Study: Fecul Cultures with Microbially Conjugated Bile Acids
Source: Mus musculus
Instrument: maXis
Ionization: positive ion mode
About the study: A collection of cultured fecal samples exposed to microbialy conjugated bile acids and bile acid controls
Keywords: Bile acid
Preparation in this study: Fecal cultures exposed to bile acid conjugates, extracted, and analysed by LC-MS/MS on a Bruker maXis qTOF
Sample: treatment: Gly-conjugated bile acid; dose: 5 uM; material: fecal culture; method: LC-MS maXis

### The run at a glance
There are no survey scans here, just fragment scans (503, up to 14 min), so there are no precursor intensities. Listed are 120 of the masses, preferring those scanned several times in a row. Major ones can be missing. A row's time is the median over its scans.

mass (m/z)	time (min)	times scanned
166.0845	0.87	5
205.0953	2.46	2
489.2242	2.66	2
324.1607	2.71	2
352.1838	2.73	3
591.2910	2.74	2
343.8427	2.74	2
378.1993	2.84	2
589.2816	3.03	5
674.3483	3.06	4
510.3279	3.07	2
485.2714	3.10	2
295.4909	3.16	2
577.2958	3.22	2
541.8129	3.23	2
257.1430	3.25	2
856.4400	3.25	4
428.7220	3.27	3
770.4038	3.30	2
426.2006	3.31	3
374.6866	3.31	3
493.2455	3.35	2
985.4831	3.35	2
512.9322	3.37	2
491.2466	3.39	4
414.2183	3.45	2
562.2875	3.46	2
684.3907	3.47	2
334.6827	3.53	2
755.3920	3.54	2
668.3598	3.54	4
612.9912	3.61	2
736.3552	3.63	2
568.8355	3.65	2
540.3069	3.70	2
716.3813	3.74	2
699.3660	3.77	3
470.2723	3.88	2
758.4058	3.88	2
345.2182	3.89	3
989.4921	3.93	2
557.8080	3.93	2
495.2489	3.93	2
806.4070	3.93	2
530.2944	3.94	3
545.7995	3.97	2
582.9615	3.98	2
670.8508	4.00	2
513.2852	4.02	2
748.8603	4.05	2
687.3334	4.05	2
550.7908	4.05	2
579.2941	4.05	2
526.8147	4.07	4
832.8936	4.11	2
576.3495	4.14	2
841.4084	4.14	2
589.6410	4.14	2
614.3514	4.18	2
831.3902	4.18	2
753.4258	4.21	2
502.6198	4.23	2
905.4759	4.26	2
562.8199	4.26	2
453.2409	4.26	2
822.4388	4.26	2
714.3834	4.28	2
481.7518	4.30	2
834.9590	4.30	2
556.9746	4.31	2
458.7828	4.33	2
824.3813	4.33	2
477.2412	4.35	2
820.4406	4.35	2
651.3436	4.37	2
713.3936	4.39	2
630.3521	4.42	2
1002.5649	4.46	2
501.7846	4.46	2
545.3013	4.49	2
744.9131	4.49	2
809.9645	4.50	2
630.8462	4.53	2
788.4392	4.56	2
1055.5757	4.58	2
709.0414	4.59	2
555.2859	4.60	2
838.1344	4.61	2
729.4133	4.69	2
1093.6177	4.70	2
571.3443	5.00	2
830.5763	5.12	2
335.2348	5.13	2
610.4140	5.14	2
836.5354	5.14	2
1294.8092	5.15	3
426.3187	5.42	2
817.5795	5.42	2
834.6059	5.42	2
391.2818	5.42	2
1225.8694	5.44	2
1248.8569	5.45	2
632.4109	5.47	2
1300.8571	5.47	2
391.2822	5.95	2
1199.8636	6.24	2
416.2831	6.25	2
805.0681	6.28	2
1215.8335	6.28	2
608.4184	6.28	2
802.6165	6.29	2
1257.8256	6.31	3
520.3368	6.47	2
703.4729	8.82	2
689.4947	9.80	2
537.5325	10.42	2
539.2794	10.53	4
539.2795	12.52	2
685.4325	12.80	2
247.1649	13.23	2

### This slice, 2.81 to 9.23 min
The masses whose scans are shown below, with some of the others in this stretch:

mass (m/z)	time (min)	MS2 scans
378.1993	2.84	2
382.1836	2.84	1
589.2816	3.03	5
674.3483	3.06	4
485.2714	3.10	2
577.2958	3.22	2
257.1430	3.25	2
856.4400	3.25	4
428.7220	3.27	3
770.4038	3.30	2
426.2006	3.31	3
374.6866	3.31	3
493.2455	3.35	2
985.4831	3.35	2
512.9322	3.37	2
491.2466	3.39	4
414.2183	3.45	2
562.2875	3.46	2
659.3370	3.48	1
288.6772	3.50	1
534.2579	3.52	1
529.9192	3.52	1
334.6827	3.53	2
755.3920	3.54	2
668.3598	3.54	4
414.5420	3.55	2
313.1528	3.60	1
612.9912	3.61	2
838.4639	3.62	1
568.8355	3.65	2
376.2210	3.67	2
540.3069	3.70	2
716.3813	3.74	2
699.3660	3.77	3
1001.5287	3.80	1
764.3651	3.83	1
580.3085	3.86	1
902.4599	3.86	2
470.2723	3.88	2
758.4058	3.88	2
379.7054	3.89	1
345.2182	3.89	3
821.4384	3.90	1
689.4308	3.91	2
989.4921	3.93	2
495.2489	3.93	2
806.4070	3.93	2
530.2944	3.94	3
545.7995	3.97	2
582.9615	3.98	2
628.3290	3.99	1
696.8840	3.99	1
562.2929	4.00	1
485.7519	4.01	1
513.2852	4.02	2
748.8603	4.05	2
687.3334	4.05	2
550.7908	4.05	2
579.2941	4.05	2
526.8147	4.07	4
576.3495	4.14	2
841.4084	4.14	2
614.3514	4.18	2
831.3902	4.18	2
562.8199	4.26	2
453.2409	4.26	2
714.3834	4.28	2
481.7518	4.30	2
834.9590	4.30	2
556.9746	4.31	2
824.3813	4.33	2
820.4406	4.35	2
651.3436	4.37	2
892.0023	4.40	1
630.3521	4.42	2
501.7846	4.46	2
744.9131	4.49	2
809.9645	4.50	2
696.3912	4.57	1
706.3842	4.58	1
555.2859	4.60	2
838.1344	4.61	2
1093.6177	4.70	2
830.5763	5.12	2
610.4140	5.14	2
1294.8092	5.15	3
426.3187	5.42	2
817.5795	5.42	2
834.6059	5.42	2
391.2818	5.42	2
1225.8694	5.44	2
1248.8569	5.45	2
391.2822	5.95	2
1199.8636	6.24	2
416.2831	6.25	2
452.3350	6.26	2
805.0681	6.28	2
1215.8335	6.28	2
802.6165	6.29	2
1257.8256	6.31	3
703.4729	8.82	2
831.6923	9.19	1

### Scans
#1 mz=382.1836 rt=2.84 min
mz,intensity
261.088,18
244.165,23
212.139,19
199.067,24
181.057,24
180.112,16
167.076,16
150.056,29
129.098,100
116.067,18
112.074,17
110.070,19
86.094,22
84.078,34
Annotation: Fragments with one fitting formula: 84.078 C5H10N+.

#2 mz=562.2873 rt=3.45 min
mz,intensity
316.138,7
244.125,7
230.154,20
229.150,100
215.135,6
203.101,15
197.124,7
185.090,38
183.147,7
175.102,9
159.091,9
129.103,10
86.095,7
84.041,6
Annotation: Likely formula C24H43N5O8S ([M+H]+, ion C24H44N5O8S+). A better scan would help confirm this.
Fragment ions: 229.150 C11H21N2O3+ | 203.101 C8H15N2O4+ | 197.124 C5H17N4O4+ | 185.090 C8H13N2O3+ | 183.147 C10H19N2O+ | 159.091 C10H11N2+ | 129.103 C6H13N2O+ | 86.095 C5H12N+

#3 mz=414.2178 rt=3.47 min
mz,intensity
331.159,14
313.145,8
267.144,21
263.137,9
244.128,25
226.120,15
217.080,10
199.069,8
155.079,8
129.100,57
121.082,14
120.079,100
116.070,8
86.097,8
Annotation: Fragments with one fitting formula: 116.070 C5H10NO2+, 86.097 C5H12N+.

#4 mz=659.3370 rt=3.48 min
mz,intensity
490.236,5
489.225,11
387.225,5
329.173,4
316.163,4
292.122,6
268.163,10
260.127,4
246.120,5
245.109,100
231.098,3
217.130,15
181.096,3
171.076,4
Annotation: Likely CC(NC(=O)C(N)C(C)C)C(=O)N1CCCC1C(=O)NC(Cc1ccccc1)C(=O)N1CCCC1C(=O)NC(CCC(=O)O)C(=O)O or a close isomer (C32H46N6O9, [M+H]+). Likely class: Carboxylic acids and derivatives.
Fragment ions: 490.236 C26H36NO8+ | 292.122 C9H18N5O6+ | 268.163 C13H22N3O3+ | 171.076 C7H11N2O3+

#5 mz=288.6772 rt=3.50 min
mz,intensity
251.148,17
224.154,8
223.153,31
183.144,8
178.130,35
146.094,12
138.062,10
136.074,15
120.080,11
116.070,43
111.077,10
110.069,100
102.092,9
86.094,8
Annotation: Fragments with one fitting formula: 86.094 C5H12N+.

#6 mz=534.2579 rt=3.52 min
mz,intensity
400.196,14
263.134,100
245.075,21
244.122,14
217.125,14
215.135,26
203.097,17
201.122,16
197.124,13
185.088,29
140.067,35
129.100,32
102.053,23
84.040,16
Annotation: Fragments with one fitting formula: 102.053 C4H8NO2+.

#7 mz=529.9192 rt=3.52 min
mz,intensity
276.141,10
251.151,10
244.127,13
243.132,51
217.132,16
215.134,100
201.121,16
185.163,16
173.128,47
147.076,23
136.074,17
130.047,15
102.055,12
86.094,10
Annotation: Fragments with one fitting formula: 102.055 C4H8NO2+, 86.094 C5H12N+.

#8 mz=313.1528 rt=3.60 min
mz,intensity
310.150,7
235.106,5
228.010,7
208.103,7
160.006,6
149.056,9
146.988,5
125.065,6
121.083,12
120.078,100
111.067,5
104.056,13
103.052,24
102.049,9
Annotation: Likely Phe-Phe, NC(Cc1ccccc1)C(=O)NC(Cc1ccccc1)C(=O)O or a close isomer (C18H20N2O3, [M+H]+). Likely class: Carboxylic acids and derivatives. A better scan would help confirm this.
Fragment ions: 235.106 C12H15N2O3+ | 120.078 C8H10N+ | 103.052 C8H7+

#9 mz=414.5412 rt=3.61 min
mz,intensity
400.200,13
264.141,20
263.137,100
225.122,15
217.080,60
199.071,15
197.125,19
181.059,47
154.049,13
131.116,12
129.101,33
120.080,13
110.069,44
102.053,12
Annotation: Fragments with one fitting formula: 102.053 C4H8NO2+.

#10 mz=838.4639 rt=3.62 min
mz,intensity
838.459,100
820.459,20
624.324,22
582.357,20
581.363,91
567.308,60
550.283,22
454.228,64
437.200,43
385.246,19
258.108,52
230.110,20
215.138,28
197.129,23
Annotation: Tentatively CC(C)CC(NC(=O)C(NC(=O)C1CCCN1C(=O)C(CCC(=O)O)NC(=O)C(N)CCC(N)=O)C(C)C)C(=O)NCC(=O)N1CCCC1C(=O)NC(C(=O)O)C(C)C or a related isomer (C38H63N9O12, [M+H]+).
Structure candidates for C38H63N9O12 [M+H]+, most likely first: CC(C)CC(NC(=O)C(NC(=O)C1CCCN1C(=O)C(CCC(=O)O)NC(=O)C(N)CCC(N)=O)C(C)C)C(=O)NCC(=O)N1CCCC1C(=O)NC(C(=O)O)C(C)C, p=0.30 | not listed, p=0.70
Fragment ions: 838.459 C38H64N9O12+ precursor | 215.138 C10H19N2O3+ | 197.129 C15H17+

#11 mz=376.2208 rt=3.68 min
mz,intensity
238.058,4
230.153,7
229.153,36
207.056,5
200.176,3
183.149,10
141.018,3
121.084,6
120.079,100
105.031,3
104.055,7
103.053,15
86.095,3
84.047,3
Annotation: Tentative composition C20H30N3O4+.
Fragment ions: 230.153 C15H20NO+ | 229.153 C11H21N2O3+ | 183.149 C10H19N2O+ | 120.079 C8H10N+ | 103.053 C8H7+

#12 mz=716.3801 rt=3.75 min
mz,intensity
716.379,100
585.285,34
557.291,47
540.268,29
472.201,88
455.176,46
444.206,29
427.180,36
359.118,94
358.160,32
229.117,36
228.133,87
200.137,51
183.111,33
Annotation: Likely formula C31H53N7O12 ([M+H]+, ion C31H54N7O12+).
Fragment ions: 716.379 C31H54N7O12+ precursor | 472.201 C19H30N5O9+ | 455.176 C19H27N4O9+ | 228.133 C10H18N3O3+ | 200.137 C9H18N3O2+ | 183.111 C9H15N2O2+

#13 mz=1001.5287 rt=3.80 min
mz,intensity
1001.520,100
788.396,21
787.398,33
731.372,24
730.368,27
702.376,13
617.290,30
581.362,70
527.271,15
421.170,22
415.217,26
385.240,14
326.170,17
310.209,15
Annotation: Tentatively CC(C)CC(NC(=O)C(NC(=O)C1CCCN1C(=O)C(CCC(=O)O)NC(=O)C(CCC(N)=O)NC(=O)C(N)Cc1ccc(O)cc1)C(C)C)C(=O)NCC(=O)N1CCCC1C(=O)NC(C(=O)O)C(C)C or a related isomer (C47H72N10O14, [M+H]+). A better scan would help confirm this.
Structure candidates for C47H72N10O14 [M+H]+, most likely first: CC(C)CC(NC(=O)C(NC(=O)C1CCCN1C(=O)C(CCC(=O)O)NC(=O)C(CCC(N)=O)NC(=O)C(N)Cc1ccc(O)cc1)C(C)C)C(=O)NCC(=O)N1CCCC1C(=O)NC(C(=O)O)C(C)C, p=0.31 | not listed, p=0.69

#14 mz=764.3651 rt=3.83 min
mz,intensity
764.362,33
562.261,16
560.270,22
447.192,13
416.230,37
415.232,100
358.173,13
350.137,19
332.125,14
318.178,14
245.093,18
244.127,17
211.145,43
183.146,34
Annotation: Tentative composition C35H54N7O10S+.
Structure candidates for C35H53N7O10S [M+H]+, most likely first: CC(C)CC(NC(=O)C1CCCN1C(=O)C(CCS(C)=O)NC(=O)C(NC(=O)C(N)C(C)O)C(C)O)C(=O)NC(Cc1c[nH]c2ccccc12)C(=O)O (in silico), p=0.11 | CCC(C)C(NC(=O)C1CCCN1C(=O)C(CCS(C)=O)NC(=O)C(NC(=O)C(N)C(C)O)C(C)O)C(=O)NC(Cc1c[nH]c2ccccc12)C(=O)O (in silico), p=0.04 | not listed, p=0.85
Fragment ions: 764.362 C35H54N7O10S+ precursor | 211.145 C16H19+

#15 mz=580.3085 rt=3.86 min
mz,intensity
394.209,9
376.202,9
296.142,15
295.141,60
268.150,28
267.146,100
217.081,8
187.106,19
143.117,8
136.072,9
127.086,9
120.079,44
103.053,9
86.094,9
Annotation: Tentative composition C31H42N5O6+. A better scan would help confirm this.
Structure candidates for C31H41N5O6 [M+H]+, most likely first: CC(NC(=O)C(NC(=O)C(Cc1ccccc1)NC(=O)C(N)Cc1ccccc1)C(C)C)C(=O)N1CCCC1C(=O)O, p=0.29 | CC(C)CC(N)C(=O)NCC(=O)NC(Cc1ccccc1)C(=O)NC(Cc1ccccc1)C(=O)N1CCCC1C(=O)O, p=0.03 | not listed, p=0.68
Fragment ions: 295.141 C18H19N2O2+ | 267.146 C17H19N2O+ | 217.081 C8H13N2O5+ | 187.106 C8H15N2O3+ | 143.117 C7H15N2O+ | 127.086 C6H11N2O+ | 120.079 C8H10N+ | 103.053 C8H7+ | 86.094 C5H12N+

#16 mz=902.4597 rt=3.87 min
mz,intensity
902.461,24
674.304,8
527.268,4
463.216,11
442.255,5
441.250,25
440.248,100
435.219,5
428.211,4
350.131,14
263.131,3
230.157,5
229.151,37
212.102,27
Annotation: Tentatively CCC(C)C(NC(=O)C1CCCN1C(=O)C(CC(N)=O)NC(=O)C1CCCN1C(=O)C(NC(=O)C(CC(=O)O)NC(=O)C(CO)NC(=O)C(N)Cc1ccccc1)C(C)CC)C(=O)O or a related isomer (C42H63N9O13, [M+H]+). Likely class: Peptidomimetics.
Structure candidates for C42H63N9O13 [M+H]+, most likely first: CCC(C)C(NC(=O)C1CCCN1C(=O)C(CC(N)=O)NC(=O)C1CCCN1C(=O)C(NC(=O)C(CC(=O)O)NC(=O)C(CO)NC(=O)C(N)Cc1ccccc1)C(C)CC)C(=O)O, p=0.28 | not listed, p=0.72
Fragment ions: 902.461 C42H64N9O13+ precursor | 212.102 C9H14N3O3+

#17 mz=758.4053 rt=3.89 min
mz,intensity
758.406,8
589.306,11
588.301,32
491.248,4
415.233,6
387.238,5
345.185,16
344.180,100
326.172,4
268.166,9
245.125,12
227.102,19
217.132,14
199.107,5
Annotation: Likely formula C37H55N7O10 ([M+H]+, ion C37H56N7O10+). Likely class: Carboxylic acids and derivatives.
Structure candidates for C37H55N7O10 [M+H]+, most likely first: CC(NC(=O)C(N)C(C)C)C(=O)N1CCCC1C(=O)NC(Cc1ccccc1)C(=O)N1CCCC1C(=O)NC(CCC(=O)O)C(=O)NC(C(=O)O)C(C)C (in silico), p=0.22 | not listed, p=0.78
Fragment ions: 758.406 C37H56N7O10+ precursor | 245.125 C14H17N2O2+ | 217.132 C13H17N2O+ | 199.107 C9H15N2O3+

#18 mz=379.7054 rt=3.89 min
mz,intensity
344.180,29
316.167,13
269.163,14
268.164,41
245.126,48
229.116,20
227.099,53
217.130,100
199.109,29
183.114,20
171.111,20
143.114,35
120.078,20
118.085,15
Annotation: Fragments with one fitting formula: 118.085 C5H12NO2+.

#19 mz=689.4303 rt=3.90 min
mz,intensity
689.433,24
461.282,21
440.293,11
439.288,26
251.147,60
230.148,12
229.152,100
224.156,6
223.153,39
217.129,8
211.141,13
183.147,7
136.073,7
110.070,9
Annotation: Likely formula C34H56N8O7 ([M+H]+, ion C34H57N8O7+).
Structure candidates for C34H56N8O7 [M+H]+, most likely first: CC(C)CC(NC(=O)C1CCCN1C(=O)C(CC(C)C)NC(=O)C1CCCN1C(=O)C(CC(C)C)NC(=O)C(N)Cc1cnc[nH]1)C(=O)O, p=0.28 | not listed, p=0.72
Fragment ions: 689.433 C34H57N8O7+ precursor | 230.148 C10H20N3O3+ | 217.129 C8H17N4O3+ | 183.147 C10H19N2O+ | 110.070 C5H8N3+

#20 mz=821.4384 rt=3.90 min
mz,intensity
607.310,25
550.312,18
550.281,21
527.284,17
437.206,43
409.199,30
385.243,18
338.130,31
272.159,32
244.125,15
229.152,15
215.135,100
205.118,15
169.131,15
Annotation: Likely formula C38H60N8O12 ([M+H]+, ion C38H61N8O12+). A better scan would help confirm this.
Structure candidates for C38H60N8O12 [M+H]+, most likely first: CC(C)CC(NC(=O)C(NC(=O)C1CCCN1C(=O)C(CCC(=O)O)NC(=O)C1CCC(=O)N1)C(C)C)C(=O)NCC(=O)N1CCCC1C(=O)NC(C(=O)O)C(C)C (in silico), p=0.16 | not listed, p=0.84
Fragment ions: 169.131 C9H17N2O+

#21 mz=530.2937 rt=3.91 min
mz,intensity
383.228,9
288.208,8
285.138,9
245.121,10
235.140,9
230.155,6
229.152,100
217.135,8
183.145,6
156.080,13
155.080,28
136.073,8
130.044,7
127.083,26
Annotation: Tentatively CCC(C)C(NC(=O)C1CCCN1C(=O)CNC(=O)C1CCCN1C(=O)C(N)Cc1ccccc1)C(=O)O or a related isomer (C27H39N5O6, [M+H]+). Likely class: Polypeptides. A better scan would help confirm this.
Structure candidates for C27H39N5O6 [M+H]+, most likely first: CCC(C)C(NC(=O)C1CCCN1C(=O)CNC(=O)C1CCCN1C(=O)C(N)Cc1ccccc1)C(=O)O, p=0.33 | CC(C)CC(NC(=O)C1CCCN1C(=O)CNC(=O)C1CCCN1C(=O)C(N)Cc1ccccc1)C(=O)O (in silico), p=0.07 | CCC(C)C(NC(=O)C1CCCN1C(=O)C(Cc1ccccc1)NC(=O)C1CCCN1C(=O)CN)C(=O)O, p=0.03 | not listed, p=0.57
Fragment ions: 285.138 C20H17N2+ | 245.121 C9H17N4O4+ | 229.152 C11H21N2O3+ | 156.080 C11H10N+ | 155.080 C7H11N2O2+

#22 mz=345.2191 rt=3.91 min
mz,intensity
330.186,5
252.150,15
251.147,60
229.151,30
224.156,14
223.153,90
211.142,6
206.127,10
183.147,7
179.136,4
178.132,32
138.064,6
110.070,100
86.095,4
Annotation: Likely magnesium adduct ion: MgC13H34N2O5Na+.

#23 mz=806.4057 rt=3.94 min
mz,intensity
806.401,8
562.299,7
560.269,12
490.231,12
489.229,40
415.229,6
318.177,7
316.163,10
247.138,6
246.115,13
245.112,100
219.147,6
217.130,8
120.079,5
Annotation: Tentatively CC(NC(=O)C(NC(=O)C(N)Cc1ccccc1)C(C)C)C(=O)N1CCCC1C(=O)NC(Cc1ccccc1)C(=O)N1CCCC1C(=O)NC(CCC(=O)O)C(=O)O or a related isomer (C41H55N7O10, [M+H]+). Likely class: Carboxylic acids and derivatives. A better scan would help confirm this.
Fragment ions: 806.401 C41H56N7O10+ precursor | 316.163 C17H22N3O3+ | 247.138 C9H19N4O4+ | 219.147 C13H19N2O+ | 120.079 C8H10N+

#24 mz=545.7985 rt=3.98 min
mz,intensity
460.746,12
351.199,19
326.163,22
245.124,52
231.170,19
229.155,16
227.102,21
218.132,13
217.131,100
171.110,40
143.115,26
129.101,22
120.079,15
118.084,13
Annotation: Fragments with one fitting formula: 118.084 C5H12NO2+.

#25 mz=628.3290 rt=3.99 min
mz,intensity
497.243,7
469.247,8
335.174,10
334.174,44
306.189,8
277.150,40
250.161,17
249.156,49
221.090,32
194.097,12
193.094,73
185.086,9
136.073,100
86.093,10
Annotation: Tentatively CC(C)CC(NC(=O)C(Cc1ccc(O)cc1)NC(=O)CNC(=O)C(CC(C)C)NC(=O)C(N)Cc1ccc(O)cc1)C(=O)O or a related isomer (C32H45N5O8, [M+H]+). Likely class: Polypeptides.
Structure candidates for C32H45N5O8 [M+H]+, most likely first: CC(C)CC(NC(=O)C(Cc1ccc(O)cc1)NC(=O)CNC(=O)C(CC(C)C)NC(=O)C(N)Cc1ccc(O)cc1)C(=O)O, p=0.41 | CCC(C)C(NC(=O)C(N)Cc1ccc(O)cc1)C(=O)NCC(=O)NC(Cc1ccc(O)cc1)C(=O)NC(CC(C)C)C(=O)O (in silico), p=0.05 | not listed, p=0.54
Fragment ions: 497.243 C31H33N2O4+ | 221.090 C11H13N2O3+

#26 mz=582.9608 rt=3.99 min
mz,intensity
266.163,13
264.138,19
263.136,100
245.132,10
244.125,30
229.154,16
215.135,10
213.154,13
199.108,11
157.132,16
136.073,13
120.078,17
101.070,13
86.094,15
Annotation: Fragments with one fitting formula: 101.070 C4H9N2O+, 86.094 C5H12N+.

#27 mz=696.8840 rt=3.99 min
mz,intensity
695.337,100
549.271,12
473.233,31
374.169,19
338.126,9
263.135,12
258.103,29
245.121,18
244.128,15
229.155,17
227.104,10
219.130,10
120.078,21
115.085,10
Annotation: Fragments with one fitting formula: 115.085 C5H11N2O+.

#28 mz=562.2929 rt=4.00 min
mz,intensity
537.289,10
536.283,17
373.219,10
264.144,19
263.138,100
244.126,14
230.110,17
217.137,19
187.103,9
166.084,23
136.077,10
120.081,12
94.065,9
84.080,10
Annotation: Fragments with one fitting formula: 94.065 C6H8N+, 84.080 C5H10N+.

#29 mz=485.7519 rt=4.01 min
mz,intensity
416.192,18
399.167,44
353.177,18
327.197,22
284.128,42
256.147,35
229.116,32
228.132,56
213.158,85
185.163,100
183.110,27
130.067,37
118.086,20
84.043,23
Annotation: Fragments with one fitting formula: 118.086 C5H12NO2+.

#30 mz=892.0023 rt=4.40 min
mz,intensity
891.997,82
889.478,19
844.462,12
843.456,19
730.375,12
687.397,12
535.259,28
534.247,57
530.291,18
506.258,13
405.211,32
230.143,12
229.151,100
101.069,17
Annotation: Fragments with one fitting formula: 101.069 C4H9N2O+.

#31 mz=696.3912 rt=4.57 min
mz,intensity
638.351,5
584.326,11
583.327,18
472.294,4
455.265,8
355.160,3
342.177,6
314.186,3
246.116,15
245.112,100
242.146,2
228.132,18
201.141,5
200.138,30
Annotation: Unknown.

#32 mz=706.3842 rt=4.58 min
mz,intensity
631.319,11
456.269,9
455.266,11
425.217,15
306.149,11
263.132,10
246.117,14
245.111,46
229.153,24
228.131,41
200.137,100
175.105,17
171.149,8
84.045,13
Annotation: Fragments with one fitting formula: 84.045 C4H6NO+.

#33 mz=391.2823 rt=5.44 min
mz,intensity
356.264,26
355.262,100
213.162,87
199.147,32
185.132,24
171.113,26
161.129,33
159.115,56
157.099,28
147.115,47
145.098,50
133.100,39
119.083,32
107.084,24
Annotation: Likely formula C24H38O4 ([M+H]+, ion C24H39O4+). Likely class: Steroids and steroid derivatives. A better scan would help confirm this.
Structure candidates, most likely first: CC(CCC(=O)O)C1CCC2C3CC(=O)C4CC(O)CCC4(C)C3CCC12C as [M+H]+, p=0.14 | 3beta,7beta-Dihydroxychol-5-en-24-oic Acid, CC(CCC(=O)O)C1CCC2C3C(O)C=C4CC(O)CCC4(C)C3CCC12C as [M+H]+, p=0.06 | Muricholic acid, CC(CCC(=O)O)C1CCC2C3C(O)C(O)C4CC(O)CCC4(C)C3CCC12C as [M+H-H2O]+, p=0.04 | 12alpha-hydroxy-3-oxo-5beta-cholan-24-oate, CC(CCC(=O)O)C1CCC2C3CCC4CC(=O)CCC4(C)C3CC(O)C12C as [M+H]+, p=0.03 | not listed, p=0.73
Fragment ions: 355.262 C24H35O2+ | 213.162 C16H21+ | 199.147 C15H19+ | 185.132 C14H17+ | 161.129 C12H17+ | 159.115 C12H15+ | 157.099 C12H13+ | 147.115 C11H15+ | 145.098 C11H13+ | 133.100 C10H13+ | 119.083 C9H11+ | 107.084 C8H11+

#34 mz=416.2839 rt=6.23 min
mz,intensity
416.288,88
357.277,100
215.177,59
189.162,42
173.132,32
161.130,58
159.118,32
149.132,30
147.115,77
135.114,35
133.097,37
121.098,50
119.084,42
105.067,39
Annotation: Likely Deoxycholic acid, CC(CCC(=O)O)C1CCC2C3CCC4CC(O)CCC4(C)C3CC(O)C12C or a close isomer (C24H40O4, [M+Na]+). Likely class: Steroids and steroid derivatives. The selected precursor is its M+1 isotope peak.

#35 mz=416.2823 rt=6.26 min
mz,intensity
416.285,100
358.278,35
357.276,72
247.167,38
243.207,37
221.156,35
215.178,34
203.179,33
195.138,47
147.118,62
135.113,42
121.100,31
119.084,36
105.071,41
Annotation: Likely Hyodeoxycholic acid, CC(CCC(=O)O)C1CCC2C3CC(O)C4CC(O)CCC4(C)C3CCC12C or a close isomer (C24H40O4, [M+Na]+). Likely class: Steroids and steroid derivatives. The selected precursor is its M+1 isotope peak.

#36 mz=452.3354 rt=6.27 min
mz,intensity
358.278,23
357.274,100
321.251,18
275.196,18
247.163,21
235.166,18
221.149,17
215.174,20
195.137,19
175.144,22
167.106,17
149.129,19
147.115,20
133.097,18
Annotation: Likely formula C26H42O5 ([M+NH4]+, ion C26H46NO5+). Likely class: Steroids and steroid derivatives.
Structure candidates for C26H42O5 [M+NH4]+, most likely first: CC(=O)OC1CCC2(C)C(C1)CC(O)C1C2CCC2(C)C(C(C)CCC(=O)O)CCC12, p=0.16 | CC(=O)OC1CC2CC(O)CCC2(C)C2CCC3(C)C(C(C)CCC(=O)O)CCC3C12, p=0.16 | CC(=O)OC1CC2C(CCC3CC(O)CCC32C)C2CCC(C(C)CCC(=O)O)C12C, p=0.06 | CC(=O)OC1CCC2(C)C3CCC4(C)C(C(C)CCC(=O)O)CCC4C3CCC2(O)C1, p=0.04 | not listed, p=0.58
Fragment ions: 357.274 C24H37O2+ | 321.251 C24H33+ | 275.196 C18H27O2+ | 235.166 C15H23O2+ | 221.149 C14H21O2+ | 195.137 C12H19O2+ | 167.106 C10H15O2+ | 149.129 C11H17+ | 147.115 C11H15+

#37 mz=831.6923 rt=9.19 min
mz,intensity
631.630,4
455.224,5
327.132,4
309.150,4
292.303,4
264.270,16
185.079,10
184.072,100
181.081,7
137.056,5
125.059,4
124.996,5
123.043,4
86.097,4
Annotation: Tentative composition C47H96N2O7P+.
Fragment ions: 185.079 C9H13O4+ | 125.059 C7H9O2+ | 124.996 C4HN2O3+ | 123.043 C7H7O2+ | 86.097 C5H12N+

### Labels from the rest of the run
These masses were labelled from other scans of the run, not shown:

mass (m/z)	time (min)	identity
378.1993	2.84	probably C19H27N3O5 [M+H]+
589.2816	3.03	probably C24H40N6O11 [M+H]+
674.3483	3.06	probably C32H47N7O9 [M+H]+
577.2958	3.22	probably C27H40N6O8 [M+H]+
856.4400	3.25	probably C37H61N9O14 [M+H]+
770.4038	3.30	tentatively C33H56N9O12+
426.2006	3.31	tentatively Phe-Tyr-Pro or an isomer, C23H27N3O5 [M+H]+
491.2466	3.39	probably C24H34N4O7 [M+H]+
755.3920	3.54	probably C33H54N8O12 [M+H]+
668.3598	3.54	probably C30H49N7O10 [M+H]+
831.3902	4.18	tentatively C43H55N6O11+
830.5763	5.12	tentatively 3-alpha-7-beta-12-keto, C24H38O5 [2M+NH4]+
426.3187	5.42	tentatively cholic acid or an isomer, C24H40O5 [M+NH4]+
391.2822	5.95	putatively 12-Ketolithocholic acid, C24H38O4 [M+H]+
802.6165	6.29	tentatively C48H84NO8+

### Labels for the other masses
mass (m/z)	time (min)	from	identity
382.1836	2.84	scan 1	unlabelled
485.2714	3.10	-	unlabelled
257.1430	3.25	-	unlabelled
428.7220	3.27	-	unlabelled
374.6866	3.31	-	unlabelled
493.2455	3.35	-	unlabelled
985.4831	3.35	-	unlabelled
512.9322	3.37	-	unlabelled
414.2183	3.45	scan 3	unlabelled
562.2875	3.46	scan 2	probably C24H43N5O8S [M+H]+
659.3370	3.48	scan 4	likely CC(NC(=O)C(N)C(C)C)C(=O)N1CCCC1C(=O)NC(Cc1ccccc1)C(=O)N1CCCC1C(=O)NC(CCC(=O)O)C(=O)O or an isomer, C32H46N6O9 [M+H]+
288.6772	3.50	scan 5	unlabelled
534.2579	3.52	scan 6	unlabelled
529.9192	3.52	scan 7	unlabelled
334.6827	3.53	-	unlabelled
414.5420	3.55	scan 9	unlabelled
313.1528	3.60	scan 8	likely Phe-Phe or an isomer, C18H20N2O3 [M+H]+
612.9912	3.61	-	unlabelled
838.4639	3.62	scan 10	tentatively CC(C)CC(NC(=O)C(NC(=O)C1CCCN1C(=O)C(CCC(=O)O)NC(=O)C(N)CCC(N)=O)C(C)C)C(=O)NCC(=O)N1CCCC1C(=O)NC(C(=O)O)C(C)C or an isomer, C38H63N9O12 [M+H]+
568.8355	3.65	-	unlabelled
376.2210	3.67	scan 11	tentatively C20H30N3O4+
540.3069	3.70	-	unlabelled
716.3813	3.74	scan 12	probably C31H53N7O12 [M+H]+
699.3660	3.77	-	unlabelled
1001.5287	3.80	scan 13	tentatively CC(C)CC(NC(=O)C(NC(=O)C1CCCN1C(=O)C(CCC(=O)O)NC(=O)C(CCC(N)=O)NC(=O)C(N)Cc1ccc(O)cc1)C(C)C)C(=O)NCC(=O)N1CCCC1C(=O)NC(C(=O)O)C(C)C or an isomer, C47H72N10O14 [M+H]+
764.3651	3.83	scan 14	tentatively C35H54N7O10S+
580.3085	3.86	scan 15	tentatively C31H42N5O6+
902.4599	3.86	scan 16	tentatively CCC(C)C(NC(=O)C1CCCN1C(=O)C(CC(N)=O)NC(=O)C1CCCN1C(=O)C(NC(=O)C(CC(=O)O)NC(=O)C(CO)NC(=O)C(N)Cc1ccccc1)C(C)CC)C(=O)O or an isomer, C42H63N9O13 [M+H]+
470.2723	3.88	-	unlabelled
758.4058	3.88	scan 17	probably C37H55N7O10 [M+H]+
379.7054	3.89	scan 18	unlabelled
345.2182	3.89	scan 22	probably a magnesium adduct ion
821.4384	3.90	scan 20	probably C38H60N8O12 [M+H]+
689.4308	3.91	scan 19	probably C34H56N8O7 [M+H]+
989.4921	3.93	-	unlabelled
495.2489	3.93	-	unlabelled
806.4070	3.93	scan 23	tentatively CC(NC(=O)C(NC(=O)C(N)Cc1ccccc1)C(C)C)C(=O)N1CCCC1C(=O)NC(Cc1ccccc1)C(=O)N1CCCC1C(=O)NC(CCC(=O)O)C(=O)O or an isomer, C41H55N7O10 [M+H]+
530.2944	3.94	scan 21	tentatively CCC(C)C(NC(=O)C1CCCN1C(=O)CNC(=O)C1CCCN1C(=O)C(N)Cc1ccccc1)C(=O)O or an isomer, C27H39N5O6 [M+H]+
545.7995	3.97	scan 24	unlabelled
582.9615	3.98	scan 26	unlabelled
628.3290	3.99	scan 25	tentatively CC(C)CC(NC(=O)C(Cc1ccc(O)cc1)NC(=O)CNC(=O)C(CC(C)C)NC(=O)C(N)Cc1ccc(O)cc1)C(=O)O or an isomer, C32H45N5O8 [M+H]+
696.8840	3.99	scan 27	unlabelled
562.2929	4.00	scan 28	unlabelled
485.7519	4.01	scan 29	unlabelled
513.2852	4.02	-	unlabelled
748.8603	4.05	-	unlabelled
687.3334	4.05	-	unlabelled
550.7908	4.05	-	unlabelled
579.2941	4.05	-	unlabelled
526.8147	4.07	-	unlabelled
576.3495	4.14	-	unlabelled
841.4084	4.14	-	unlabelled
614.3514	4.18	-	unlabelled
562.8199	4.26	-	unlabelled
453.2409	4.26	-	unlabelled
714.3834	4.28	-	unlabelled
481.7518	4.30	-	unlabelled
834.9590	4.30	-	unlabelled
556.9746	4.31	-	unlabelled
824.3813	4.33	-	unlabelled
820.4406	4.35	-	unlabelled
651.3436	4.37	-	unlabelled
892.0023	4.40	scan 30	unlabelled
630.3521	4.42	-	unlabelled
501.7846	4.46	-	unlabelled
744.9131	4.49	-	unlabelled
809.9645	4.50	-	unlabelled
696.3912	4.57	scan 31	unlabelled
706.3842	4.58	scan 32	unlabelled
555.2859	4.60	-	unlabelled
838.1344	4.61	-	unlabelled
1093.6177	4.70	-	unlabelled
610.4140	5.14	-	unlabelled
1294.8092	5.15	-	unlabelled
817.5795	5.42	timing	probably [2M+H]+ of the molecule that gives 426.3187 (tentatively cholic acid or an isomer)
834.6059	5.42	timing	probably [2M+NH4]+ of the molecule that gives 426.3187 (tentatively cholic acid or an isomer)
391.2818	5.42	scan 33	probably C24H38O4 [M+H]+
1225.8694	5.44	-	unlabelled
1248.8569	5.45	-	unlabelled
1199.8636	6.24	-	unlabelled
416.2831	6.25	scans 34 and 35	perhaps an isotope peak of C24H40NaO4+
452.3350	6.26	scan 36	probably C26H42O5 [M+NH4]+
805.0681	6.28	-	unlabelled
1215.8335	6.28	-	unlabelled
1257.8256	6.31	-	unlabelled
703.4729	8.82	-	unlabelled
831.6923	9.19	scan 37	tentatively C47H96N2O7P+

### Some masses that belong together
- At 5.42 min, 3 masses probably come from one molecule, tentatively cholic acid or an isomer (C24H40O5): 426.3187 [M+NH4]+, 817.5795 [2M+H]+ and 834.6059 [2M+NH4]+.